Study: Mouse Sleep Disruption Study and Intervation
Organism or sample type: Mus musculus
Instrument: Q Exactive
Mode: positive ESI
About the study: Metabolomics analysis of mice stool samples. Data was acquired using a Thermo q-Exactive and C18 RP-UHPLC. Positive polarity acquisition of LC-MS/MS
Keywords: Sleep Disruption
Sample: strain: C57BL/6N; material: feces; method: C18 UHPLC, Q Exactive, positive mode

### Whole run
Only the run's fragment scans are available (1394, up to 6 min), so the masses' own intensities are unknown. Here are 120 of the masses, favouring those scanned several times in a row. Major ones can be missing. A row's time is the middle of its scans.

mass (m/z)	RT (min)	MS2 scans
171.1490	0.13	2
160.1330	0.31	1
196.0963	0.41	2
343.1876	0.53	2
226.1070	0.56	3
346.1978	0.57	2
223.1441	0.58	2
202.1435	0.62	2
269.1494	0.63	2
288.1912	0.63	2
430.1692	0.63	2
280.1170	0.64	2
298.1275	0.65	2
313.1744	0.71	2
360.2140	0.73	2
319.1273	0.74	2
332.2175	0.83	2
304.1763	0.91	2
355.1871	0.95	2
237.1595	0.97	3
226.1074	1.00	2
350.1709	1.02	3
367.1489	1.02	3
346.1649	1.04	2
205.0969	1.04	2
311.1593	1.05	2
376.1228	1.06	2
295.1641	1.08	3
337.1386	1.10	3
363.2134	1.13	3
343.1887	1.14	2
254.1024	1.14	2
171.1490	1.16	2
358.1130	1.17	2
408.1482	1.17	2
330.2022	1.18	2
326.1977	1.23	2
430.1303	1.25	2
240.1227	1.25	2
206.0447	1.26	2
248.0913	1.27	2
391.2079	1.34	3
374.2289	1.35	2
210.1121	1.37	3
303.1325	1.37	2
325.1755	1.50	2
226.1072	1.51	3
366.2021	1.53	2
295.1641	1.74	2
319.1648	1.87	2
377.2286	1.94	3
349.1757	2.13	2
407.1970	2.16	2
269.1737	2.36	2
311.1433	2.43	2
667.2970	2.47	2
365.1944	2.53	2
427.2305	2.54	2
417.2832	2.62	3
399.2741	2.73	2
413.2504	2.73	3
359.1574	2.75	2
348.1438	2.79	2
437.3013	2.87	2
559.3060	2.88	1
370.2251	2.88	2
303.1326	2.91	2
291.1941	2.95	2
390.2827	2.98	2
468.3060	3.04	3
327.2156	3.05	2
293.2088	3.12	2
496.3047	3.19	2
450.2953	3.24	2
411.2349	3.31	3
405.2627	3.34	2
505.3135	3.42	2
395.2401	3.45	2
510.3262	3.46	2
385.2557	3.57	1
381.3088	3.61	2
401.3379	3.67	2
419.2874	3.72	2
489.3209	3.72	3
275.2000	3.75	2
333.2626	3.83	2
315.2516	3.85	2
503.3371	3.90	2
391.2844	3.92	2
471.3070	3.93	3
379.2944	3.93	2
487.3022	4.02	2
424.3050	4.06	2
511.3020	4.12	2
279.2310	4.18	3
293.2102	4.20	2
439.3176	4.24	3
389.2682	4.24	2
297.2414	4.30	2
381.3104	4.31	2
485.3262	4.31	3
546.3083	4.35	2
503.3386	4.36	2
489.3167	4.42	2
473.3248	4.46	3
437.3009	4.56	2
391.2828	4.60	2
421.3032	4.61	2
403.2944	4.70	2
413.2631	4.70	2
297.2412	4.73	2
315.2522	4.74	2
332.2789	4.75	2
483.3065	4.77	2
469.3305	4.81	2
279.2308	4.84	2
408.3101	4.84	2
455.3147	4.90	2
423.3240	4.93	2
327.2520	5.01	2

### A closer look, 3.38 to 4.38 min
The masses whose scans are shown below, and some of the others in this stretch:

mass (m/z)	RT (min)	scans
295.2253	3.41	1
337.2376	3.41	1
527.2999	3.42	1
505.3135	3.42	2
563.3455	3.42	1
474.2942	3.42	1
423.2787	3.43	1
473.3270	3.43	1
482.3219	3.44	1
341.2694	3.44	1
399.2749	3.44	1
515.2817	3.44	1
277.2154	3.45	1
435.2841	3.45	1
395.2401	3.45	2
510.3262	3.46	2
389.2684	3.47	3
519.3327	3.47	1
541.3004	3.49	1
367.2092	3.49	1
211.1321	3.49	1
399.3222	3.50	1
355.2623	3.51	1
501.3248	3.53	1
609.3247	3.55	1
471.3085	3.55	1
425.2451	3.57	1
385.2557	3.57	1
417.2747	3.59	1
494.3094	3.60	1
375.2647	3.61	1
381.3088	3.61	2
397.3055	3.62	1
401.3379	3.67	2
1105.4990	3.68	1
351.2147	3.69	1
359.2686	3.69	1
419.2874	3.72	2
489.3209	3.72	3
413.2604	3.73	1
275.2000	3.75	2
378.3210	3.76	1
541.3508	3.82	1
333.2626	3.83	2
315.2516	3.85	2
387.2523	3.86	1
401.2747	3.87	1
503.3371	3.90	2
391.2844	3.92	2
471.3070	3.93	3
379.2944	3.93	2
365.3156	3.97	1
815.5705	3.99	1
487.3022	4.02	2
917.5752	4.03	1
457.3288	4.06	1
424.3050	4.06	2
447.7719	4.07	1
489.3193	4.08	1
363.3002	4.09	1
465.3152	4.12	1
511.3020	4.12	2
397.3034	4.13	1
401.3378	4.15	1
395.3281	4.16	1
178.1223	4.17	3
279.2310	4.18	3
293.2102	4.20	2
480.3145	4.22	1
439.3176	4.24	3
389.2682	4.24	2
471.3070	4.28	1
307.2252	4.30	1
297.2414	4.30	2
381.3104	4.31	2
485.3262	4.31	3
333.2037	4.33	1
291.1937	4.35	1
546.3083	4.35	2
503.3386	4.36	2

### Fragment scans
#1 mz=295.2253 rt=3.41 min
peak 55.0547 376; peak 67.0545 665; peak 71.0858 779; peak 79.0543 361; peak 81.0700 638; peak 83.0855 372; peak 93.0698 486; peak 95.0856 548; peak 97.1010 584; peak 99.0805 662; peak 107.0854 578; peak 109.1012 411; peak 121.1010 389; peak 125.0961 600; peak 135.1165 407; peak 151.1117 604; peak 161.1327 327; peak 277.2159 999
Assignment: Lipid FA 18:3;O (C18H30O3, [M+H]+), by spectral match. Only the carbons, unsaturation and extra oxygens of the chain are known.

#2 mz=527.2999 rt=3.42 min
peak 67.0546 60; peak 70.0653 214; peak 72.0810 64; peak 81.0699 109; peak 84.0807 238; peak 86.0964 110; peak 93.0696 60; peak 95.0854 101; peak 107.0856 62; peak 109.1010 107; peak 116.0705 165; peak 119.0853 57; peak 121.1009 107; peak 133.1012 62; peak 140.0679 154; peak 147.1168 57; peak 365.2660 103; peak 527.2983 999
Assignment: Fragments with one fitting formula: 116.0705 C5H10NO2+, 86.0964 C5H12N+, 84.0807 C5H10N+, 81.0699 C6H9+, 70.0653 C4H8N+.

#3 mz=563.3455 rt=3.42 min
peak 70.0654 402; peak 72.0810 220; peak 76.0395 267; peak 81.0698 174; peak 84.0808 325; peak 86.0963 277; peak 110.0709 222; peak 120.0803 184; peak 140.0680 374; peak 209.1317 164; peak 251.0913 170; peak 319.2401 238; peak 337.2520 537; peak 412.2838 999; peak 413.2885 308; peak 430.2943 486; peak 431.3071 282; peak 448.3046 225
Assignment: Fragments with one fitting formula: 110.0709 C5H8N3+, 86.0963 C5H12N+, 84.0808 C5H10N+, 76.0395 C2H6NO2+, 70.0654 C4H8N+.

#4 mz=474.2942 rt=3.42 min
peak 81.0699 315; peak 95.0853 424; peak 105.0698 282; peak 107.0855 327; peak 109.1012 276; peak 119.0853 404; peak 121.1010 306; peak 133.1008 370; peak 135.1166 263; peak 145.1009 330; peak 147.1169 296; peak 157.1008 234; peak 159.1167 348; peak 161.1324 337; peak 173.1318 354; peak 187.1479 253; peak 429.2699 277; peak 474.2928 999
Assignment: Likely formula C24H41N3O5 ([M+Na]+, ion C24H41N3NaO5+). Another ion of the same compound would help confirm this.

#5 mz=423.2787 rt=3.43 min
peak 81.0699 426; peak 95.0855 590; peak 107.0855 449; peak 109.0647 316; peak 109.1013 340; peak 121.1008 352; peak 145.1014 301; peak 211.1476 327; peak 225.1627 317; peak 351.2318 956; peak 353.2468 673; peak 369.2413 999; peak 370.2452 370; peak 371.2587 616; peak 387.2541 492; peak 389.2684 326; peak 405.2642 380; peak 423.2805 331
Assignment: Fragments with one fitting formula: 145.1014 C11H13+, 109.1013 C8H13+, 107.0855 C8H11+, 95.0855 C7H11+, 81.0699 C6H9+.

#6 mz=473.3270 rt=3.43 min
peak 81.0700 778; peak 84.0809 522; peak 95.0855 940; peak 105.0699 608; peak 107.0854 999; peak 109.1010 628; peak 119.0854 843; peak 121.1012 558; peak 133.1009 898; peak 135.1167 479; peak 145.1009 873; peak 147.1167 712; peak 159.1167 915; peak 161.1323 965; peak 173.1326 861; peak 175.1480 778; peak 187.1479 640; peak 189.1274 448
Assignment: Fragments with one fitting formula: 161.1323 C12H17+, 159.1167 C12H15+, 133.1009 C10H13+, 107.0854 C8H11+, 95.0855 C7H11+.

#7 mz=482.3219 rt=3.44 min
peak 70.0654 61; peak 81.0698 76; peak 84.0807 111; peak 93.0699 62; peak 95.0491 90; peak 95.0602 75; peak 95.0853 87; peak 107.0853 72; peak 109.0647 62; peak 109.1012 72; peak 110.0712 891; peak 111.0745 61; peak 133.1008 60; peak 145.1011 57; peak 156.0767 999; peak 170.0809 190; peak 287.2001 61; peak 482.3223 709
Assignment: Candidate ion formulas, none certain: C25H44N3O6+ 0.60. The first would be C25H43N3O6 as [M+H]+. Assuming C25H44N3O6+: peaks explained: 170.0809 C8H12NO3+, 156.0767 C6H10N3O2+, 110.0712 C5H8N3+, 84.0807 C5H10N+.

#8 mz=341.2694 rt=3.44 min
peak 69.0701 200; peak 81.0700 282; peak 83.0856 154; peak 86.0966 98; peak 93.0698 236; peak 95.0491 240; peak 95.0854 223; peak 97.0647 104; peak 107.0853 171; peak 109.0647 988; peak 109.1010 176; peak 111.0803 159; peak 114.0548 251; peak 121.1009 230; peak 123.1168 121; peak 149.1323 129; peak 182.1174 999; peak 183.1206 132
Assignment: Peaks explained: 109.0647 C7H9O+, 95.0854 C7H11+, 95.0491 C6H7O+, 93.0698 C7H9+, 81.0700 C6H9+, 69.0701 C5H9+. The ion is C20H37O4+.

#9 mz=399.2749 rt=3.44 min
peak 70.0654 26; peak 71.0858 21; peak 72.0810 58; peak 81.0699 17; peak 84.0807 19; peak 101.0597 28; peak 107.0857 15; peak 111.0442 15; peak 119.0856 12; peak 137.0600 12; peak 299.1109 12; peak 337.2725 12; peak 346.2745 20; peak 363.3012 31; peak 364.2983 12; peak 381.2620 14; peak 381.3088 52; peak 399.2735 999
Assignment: Fragments with one fitting formula: 84.0807 C5H10N+, 81.0699 C6H9+, 72.0810 C4H10N+, 71.0858 C5H11+, 70.0654 C4H8N+.

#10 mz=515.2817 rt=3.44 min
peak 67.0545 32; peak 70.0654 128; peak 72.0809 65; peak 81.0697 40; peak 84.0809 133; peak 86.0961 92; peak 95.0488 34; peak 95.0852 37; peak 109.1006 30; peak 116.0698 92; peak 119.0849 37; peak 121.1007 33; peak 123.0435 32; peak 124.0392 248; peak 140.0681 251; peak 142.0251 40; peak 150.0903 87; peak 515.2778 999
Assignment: Fragments with one fitting formula: 116.0698 C5H10NO2+, 86.0961 C5H12N+, 84.0809 C5H10N+, 72.0809 C4H10N+, 70.0654 C4H8N+.

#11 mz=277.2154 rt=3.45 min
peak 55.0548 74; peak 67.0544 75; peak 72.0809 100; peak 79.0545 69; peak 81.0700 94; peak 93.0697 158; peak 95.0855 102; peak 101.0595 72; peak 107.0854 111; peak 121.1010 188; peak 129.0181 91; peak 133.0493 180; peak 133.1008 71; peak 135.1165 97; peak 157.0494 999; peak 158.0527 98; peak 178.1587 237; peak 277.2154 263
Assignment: Appears at about the same time as scan 1, and together they fit one molecule, C18H30O3, as [M+H]+ there and [M+H-H2O]+ here. That would make the ion C18H29O2+.

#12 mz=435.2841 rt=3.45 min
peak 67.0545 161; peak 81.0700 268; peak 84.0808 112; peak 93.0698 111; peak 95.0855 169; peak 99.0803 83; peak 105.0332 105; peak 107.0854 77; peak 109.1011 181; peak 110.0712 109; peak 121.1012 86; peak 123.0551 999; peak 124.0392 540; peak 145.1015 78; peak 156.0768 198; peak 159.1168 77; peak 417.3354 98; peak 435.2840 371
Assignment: Best ion formula, uncertain: C24H39N2O5+. A better scan would help confirm this.

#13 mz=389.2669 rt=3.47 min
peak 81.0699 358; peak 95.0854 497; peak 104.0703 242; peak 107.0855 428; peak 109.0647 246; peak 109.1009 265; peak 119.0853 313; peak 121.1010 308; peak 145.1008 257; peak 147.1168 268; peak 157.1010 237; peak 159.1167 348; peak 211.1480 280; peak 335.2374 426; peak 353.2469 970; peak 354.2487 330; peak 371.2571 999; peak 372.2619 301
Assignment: Mass differences fit H2O to 371.2571, 2 H2O to 353.2469, 3 H2O to 335.2374. Fragments with one fitting formula: 159.1167 C12H15+, 119.0853 C9H11+, 107.0855 C8H11+, 95.0854 C7H11+, 81.0699 C6H9+.

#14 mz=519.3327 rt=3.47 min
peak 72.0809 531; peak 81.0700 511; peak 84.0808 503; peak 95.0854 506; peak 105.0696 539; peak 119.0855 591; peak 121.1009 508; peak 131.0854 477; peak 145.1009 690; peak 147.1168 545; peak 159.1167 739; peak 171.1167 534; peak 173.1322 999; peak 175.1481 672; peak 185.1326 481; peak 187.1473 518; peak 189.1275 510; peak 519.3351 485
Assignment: Fragments with one fitting formula: 173.1322 C13H17+, 159.1167 C12H15+, 147.1168 C11H15+, 145.1009 C11H13+, 119.0855 C9H11+.

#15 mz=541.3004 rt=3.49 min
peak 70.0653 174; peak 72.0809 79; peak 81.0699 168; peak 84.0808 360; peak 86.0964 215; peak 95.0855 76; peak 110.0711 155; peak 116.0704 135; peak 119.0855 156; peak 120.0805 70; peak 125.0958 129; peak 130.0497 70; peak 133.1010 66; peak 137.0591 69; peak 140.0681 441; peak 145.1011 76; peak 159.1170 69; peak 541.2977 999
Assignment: Fragments with one fitting formula: 119.0855 C9H11+, 86.0964 C5H12N+, 84.0808 C5H10N+, 81.0699 C6H9+, 70.0653 C4H8N+.

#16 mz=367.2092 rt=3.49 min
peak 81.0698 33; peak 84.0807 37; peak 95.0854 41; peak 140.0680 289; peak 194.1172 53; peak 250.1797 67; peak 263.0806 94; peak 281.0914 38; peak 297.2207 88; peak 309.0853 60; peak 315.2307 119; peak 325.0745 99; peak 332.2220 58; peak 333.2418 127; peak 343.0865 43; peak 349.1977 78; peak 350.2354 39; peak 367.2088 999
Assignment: Mass differences fit H2O to 349.1977. Fragments with one fitting formula: 95.0854 C7H11+, 84.0807 C5H10N+, 81.0698 C6H9+.

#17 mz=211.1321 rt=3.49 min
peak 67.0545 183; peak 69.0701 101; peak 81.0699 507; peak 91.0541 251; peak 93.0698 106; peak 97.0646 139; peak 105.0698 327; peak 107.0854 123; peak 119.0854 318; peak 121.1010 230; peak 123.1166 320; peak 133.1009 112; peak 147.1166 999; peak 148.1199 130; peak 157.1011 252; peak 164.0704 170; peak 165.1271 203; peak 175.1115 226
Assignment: Mass differences fit 2 H2O to 175.1115, CH2O2 to 165.1271, 3 H2O to 157.1011, CH2O2 + H2O to 147.1166. Tentatively the lipid FA 12:2;O2 (C12H20O4, [M+H-H2O]+).

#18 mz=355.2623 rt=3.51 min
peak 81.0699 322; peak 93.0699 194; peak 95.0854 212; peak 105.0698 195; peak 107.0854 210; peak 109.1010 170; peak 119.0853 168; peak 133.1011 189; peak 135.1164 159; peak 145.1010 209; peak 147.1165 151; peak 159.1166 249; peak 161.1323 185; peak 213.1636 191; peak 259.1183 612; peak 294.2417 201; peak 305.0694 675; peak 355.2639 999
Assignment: Best ion formula, uncertain: C24H35O2+.

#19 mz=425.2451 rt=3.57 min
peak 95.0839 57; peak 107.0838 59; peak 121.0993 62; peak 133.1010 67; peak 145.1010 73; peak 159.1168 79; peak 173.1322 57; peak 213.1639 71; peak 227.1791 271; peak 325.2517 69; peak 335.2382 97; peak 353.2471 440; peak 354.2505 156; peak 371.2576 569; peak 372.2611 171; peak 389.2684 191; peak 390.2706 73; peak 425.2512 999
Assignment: Mass differences fit HCl to 389.2684. Fragments with one fitting formula: 173.1322 C13H17+, 159.1168 C12H15+, 145.1010 C11H13+, 133.1010 C10H13+.

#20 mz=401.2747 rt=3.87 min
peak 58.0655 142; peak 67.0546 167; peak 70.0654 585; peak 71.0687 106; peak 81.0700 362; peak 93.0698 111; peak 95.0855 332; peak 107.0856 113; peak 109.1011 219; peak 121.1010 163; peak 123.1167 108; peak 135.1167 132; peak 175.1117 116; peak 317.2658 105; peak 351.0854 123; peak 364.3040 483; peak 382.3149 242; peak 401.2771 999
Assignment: Likely formula C22H38N2O3 ([M+Na]+, ion C22H38N2NaO3+). Another ion of the same compound would help confirm this.

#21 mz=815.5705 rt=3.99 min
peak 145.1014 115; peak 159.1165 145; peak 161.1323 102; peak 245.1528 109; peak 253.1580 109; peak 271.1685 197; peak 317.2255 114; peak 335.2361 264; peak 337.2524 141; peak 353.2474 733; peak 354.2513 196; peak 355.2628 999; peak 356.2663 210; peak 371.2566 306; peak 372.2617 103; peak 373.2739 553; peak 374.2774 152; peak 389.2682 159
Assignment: Fragments with one fitting formula: 161.1323 C12H17+, 159.1165 C12H15+, 145.1014 C11H13+.

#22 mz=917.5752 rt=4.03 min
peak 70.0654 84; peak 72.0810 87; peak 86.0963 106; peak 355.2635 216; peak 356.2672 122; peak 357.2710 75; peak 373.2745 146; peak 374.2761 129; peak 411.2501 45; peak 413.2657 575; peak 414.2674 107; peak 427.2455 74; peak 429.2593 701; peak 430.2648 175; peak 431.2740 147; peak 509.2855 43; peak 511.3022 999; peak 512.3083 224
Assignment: Fragments with one fitting formula: 86.0963 C5H12N+, 72.0810 C4H10N+, 70.0654 C4H8N+.

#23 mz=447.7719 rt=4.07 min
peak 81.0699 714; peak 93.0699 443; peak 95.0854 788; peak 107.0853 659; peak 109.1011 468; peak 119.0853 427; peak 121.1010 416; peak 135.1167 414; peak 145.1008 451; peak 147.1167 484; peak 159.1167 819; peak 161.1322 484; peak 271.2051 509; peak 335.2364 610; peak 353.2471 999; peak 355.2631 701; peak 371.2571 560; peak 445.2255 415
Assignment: Fragments with one fitting formula: 159.1167 C12H15+, 147.1167 C11H15+, 107.0853 C8H11+, 95.0854 C7H11+, 81.0699 C6H9+.

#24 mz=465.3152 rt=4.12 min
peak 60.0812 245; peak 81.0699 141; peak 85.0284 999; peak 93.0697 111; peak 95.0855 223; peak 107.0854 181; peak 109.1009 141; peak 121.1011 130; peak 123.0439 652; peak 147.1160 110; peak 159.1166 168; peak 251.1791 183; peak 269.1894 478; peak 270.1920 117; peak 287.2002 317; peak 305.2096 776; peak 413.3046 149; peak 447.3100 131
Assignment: Fragments with one fitting formula: 159.1166 C12H15+, 107.0854 C8H11+, 95.0855 C7H11+, 85.0284 C4H5O2+, 60.0812 C3H10N+. Candidate ion formulas, none certain: C26H45N2O3S+ 0.10.

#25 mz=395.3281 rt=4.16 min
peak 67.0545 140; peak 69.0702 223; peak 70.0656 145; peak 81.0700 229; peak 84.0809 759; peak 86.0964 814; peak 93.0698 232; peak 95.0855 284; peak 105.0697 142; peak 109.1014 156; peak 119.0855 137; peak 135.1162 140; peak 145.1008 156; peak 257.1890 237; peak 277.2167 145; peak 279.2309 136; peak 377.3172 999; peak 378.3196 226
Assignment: Mass differences fit H2O to 377.3172. Candidate ion formulas, none certain: C23H43N2O3+ 0.74. The first would be C23H42N2O3 as [M+H]+. Assuming C23H43N2O3+: fragment formulas: 377.3172 C23H41N2O2+, 86.0964 C5H12N+, 84.0809 C5H10N+. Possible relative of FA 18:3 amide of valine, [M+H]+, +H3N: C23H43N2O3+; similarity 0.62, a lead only.

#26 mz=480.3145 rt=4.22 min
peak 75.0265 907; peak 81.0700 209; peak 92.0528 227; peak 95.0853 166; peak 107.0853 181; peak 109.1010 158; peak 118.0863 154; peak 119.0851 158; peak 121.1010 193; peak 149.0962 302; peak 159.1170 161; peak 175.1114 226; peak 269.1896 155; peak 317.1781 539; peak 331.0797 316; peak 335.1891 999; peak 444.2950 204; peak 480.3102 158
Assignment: Mass differences fit 2 H2O to 444.2950. Likely formula C27H45NO4S ([M+H]+, ion C27H46NO4S+). Likely class: Steroids and steroid derivatives. A better scan would help confirm this.
Possible structures for C27H45NO4S [M+H]+ (probability):
- 18% CSCCNC(=O)CCC(C)C1CCC2C3C(O)CC4CC(O)CCC4(C)C3CC(=O)C12C (in silico)
- 82% none of these

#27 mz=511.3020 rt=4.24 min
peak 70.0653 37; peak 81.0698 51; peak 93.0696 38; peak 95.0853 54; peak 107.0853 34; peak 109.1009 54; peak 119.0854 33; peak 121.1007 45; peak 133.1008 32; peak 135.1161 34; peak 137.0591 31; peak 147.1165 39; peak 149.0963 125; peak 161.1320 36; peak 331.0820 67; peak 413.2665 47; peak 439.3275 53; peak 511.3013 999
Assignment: Fragments with one fitting formula: 149.0963 C10H13O+, 147.1165 C11H15+, 109.1009 C8H13+, 95.0853 C7H11+, 81.0698 C6H9+.

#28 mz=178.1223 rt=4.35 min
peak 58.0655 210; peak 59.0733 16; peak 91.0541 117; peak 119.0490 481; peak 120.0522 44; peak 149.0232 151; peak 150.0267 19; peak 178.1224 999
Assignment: The ion is C11H16NO+.
Possible structures for C11H16NO [M]+ (probability):
- 34% (3-formylphenyl)methyl-trimethylazanium, C[N+](C)(C)Cc1cccc(C=O)c1
- 27% (2-formylphenyl)methyl-trimethylazanium, C[N+](C)(C)Cc1ccccc1C=O
- 16% trimethyl(phenacyl)azanium, C[N+](C)(C)CC(=O)c1ccccc1
- 4% (4-formylphenyl)methyl-trimethylazanium, C[N+](C)(C)Cc1ccc(C=O)cc1
- 19% none of these

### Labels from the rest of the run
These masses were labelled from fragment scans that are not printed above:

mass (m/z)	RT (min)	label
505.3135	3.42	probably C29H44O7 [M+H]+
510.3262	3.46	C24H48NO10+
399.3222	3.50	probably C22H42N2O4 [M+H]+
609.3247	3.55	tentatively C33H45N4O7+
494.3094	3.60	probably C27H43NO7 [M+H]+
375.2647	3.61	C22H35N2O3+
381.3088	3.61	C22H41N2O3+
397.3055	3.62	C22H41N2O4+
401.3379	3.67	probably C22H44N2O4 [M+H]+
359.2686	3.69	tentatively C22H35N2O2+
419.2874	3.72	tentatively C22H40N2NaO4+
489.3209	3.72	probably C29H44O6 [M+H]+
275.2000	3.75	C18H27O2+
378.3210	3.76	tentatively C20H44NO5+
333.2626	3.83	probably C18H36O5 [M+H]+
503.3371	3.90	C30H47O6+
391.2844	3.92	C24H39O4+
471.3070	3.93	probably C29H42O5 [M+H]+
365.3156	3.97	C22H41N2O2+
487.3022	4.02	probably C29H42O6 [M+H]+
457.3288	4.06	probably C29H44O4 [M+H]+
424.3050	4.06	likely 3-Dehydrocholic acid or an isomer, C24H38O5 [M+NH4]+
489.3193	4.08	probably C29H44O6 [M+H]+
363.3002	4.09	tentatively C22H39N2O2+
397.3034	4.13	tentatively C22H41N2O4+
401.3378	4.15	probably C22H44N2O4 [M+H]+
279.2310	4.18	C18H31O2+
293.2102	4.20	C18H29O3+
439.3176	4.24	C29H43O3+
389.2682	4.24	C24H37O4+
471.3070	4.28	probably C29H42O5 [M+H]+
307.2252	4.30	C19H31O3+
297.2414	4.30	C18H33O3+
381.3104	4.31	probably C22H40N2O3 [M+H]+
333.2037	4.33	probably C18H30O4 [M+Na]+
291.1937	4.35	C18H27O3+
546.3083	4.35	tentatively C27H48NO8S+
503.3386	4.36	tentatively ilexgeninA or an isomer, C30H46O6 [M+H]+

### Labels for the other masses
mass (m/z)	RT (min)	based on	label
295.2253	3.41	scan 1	putatively FA 18:3;O, C18H30O3 [M+H]+
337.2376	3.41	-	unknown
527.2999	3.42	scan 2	unknown
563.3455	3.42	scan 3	unknown
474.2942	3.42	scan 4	probably C24H41N3O5 [M+Na]+
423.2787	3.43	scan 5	unknown
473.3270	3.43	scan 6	unknown
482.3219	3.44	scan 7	unknown
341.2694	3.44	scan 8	C20H37O4+
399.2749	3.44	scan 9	unknown
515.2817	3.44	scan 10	unknown
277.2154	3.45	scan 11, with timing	probably [M+H-H2O]+ of the molecule that gives 295.2253 (putatively FA 18:3;O)
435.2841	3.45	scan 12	tentatively C24H39N2O5+
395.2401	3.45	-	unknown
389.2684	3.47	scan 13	unknown
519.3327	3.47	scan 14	unknown
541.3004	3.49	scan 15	unknown
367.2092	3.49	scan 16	unknown
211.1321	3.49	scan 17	tentatively FA 12:2;O2, C12H20O4 [M+H-H2O]+
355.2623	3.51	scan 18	tentatively C24H35O2+
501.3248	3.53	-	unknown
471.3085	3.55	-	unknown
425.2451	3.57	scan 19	unknown
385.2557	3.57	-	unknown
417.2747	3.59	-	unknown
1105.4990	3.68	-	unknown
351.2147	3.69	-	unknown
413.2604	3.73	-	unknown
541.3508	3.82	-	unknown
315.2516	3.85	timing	probably [M+H-H2O]+ of the molecule that gives 333.2626 (C18H36O5)
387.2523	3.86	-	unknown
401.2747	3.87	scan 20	probably C22H38N2O3 [M+Na]+
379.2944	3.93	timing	probably [M+H]+ of the molecule that gives 401.2747 (C22H38N2O3)
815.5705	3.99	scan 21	unknown
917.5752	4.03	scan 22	unknown
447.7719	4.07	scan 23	unknown
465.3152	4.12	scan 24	unknown
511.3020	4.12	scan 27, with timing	probably [M+Na]+ of the molecule that gives 489.3193 (C29H44O6)
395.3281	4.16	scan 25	unknown
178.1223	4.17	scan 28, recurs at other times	C11H16NO+ (perhaps background, or a peak's tail)
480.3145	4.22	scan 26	probably C27H45NO4S [M+H]+
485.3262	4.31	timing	probably [M+H-H2O]+ of the molecule that gives 503.3386 (tentatively ilexgeninA or an isomer)

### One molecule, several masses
- At 3.41 min, 2 masses probably come from one molecule, putatively FA 18:3;O (C18H30O3): 295.2253 [M+H]+ and 277.2154 [M+H-H2O]+.
- At 3.83 min, 2 masses probably come from one molecule, C18H36O5: 333.2626 [M+H]+ and 315.2516 [M+H-H2O]+.
- At 3.87 min, 2 masses probably come from one molecule, C22H38N2O3: 401.2747 [M+Na]+ and 379.2944 [M+H]+.
- At 4.08 min, 2 masses probably come from one molecule, C29H44O6: 489.3193 [M+H]+ and 511.3020 [M+Na]+.
- At 4.36 min, 2 masses probably come from one molecule, tentatively ilexgeninA or an isomer (C30H46O6): 503.3386 [M+H]+ and 485.3262 [M+H-H2O]+.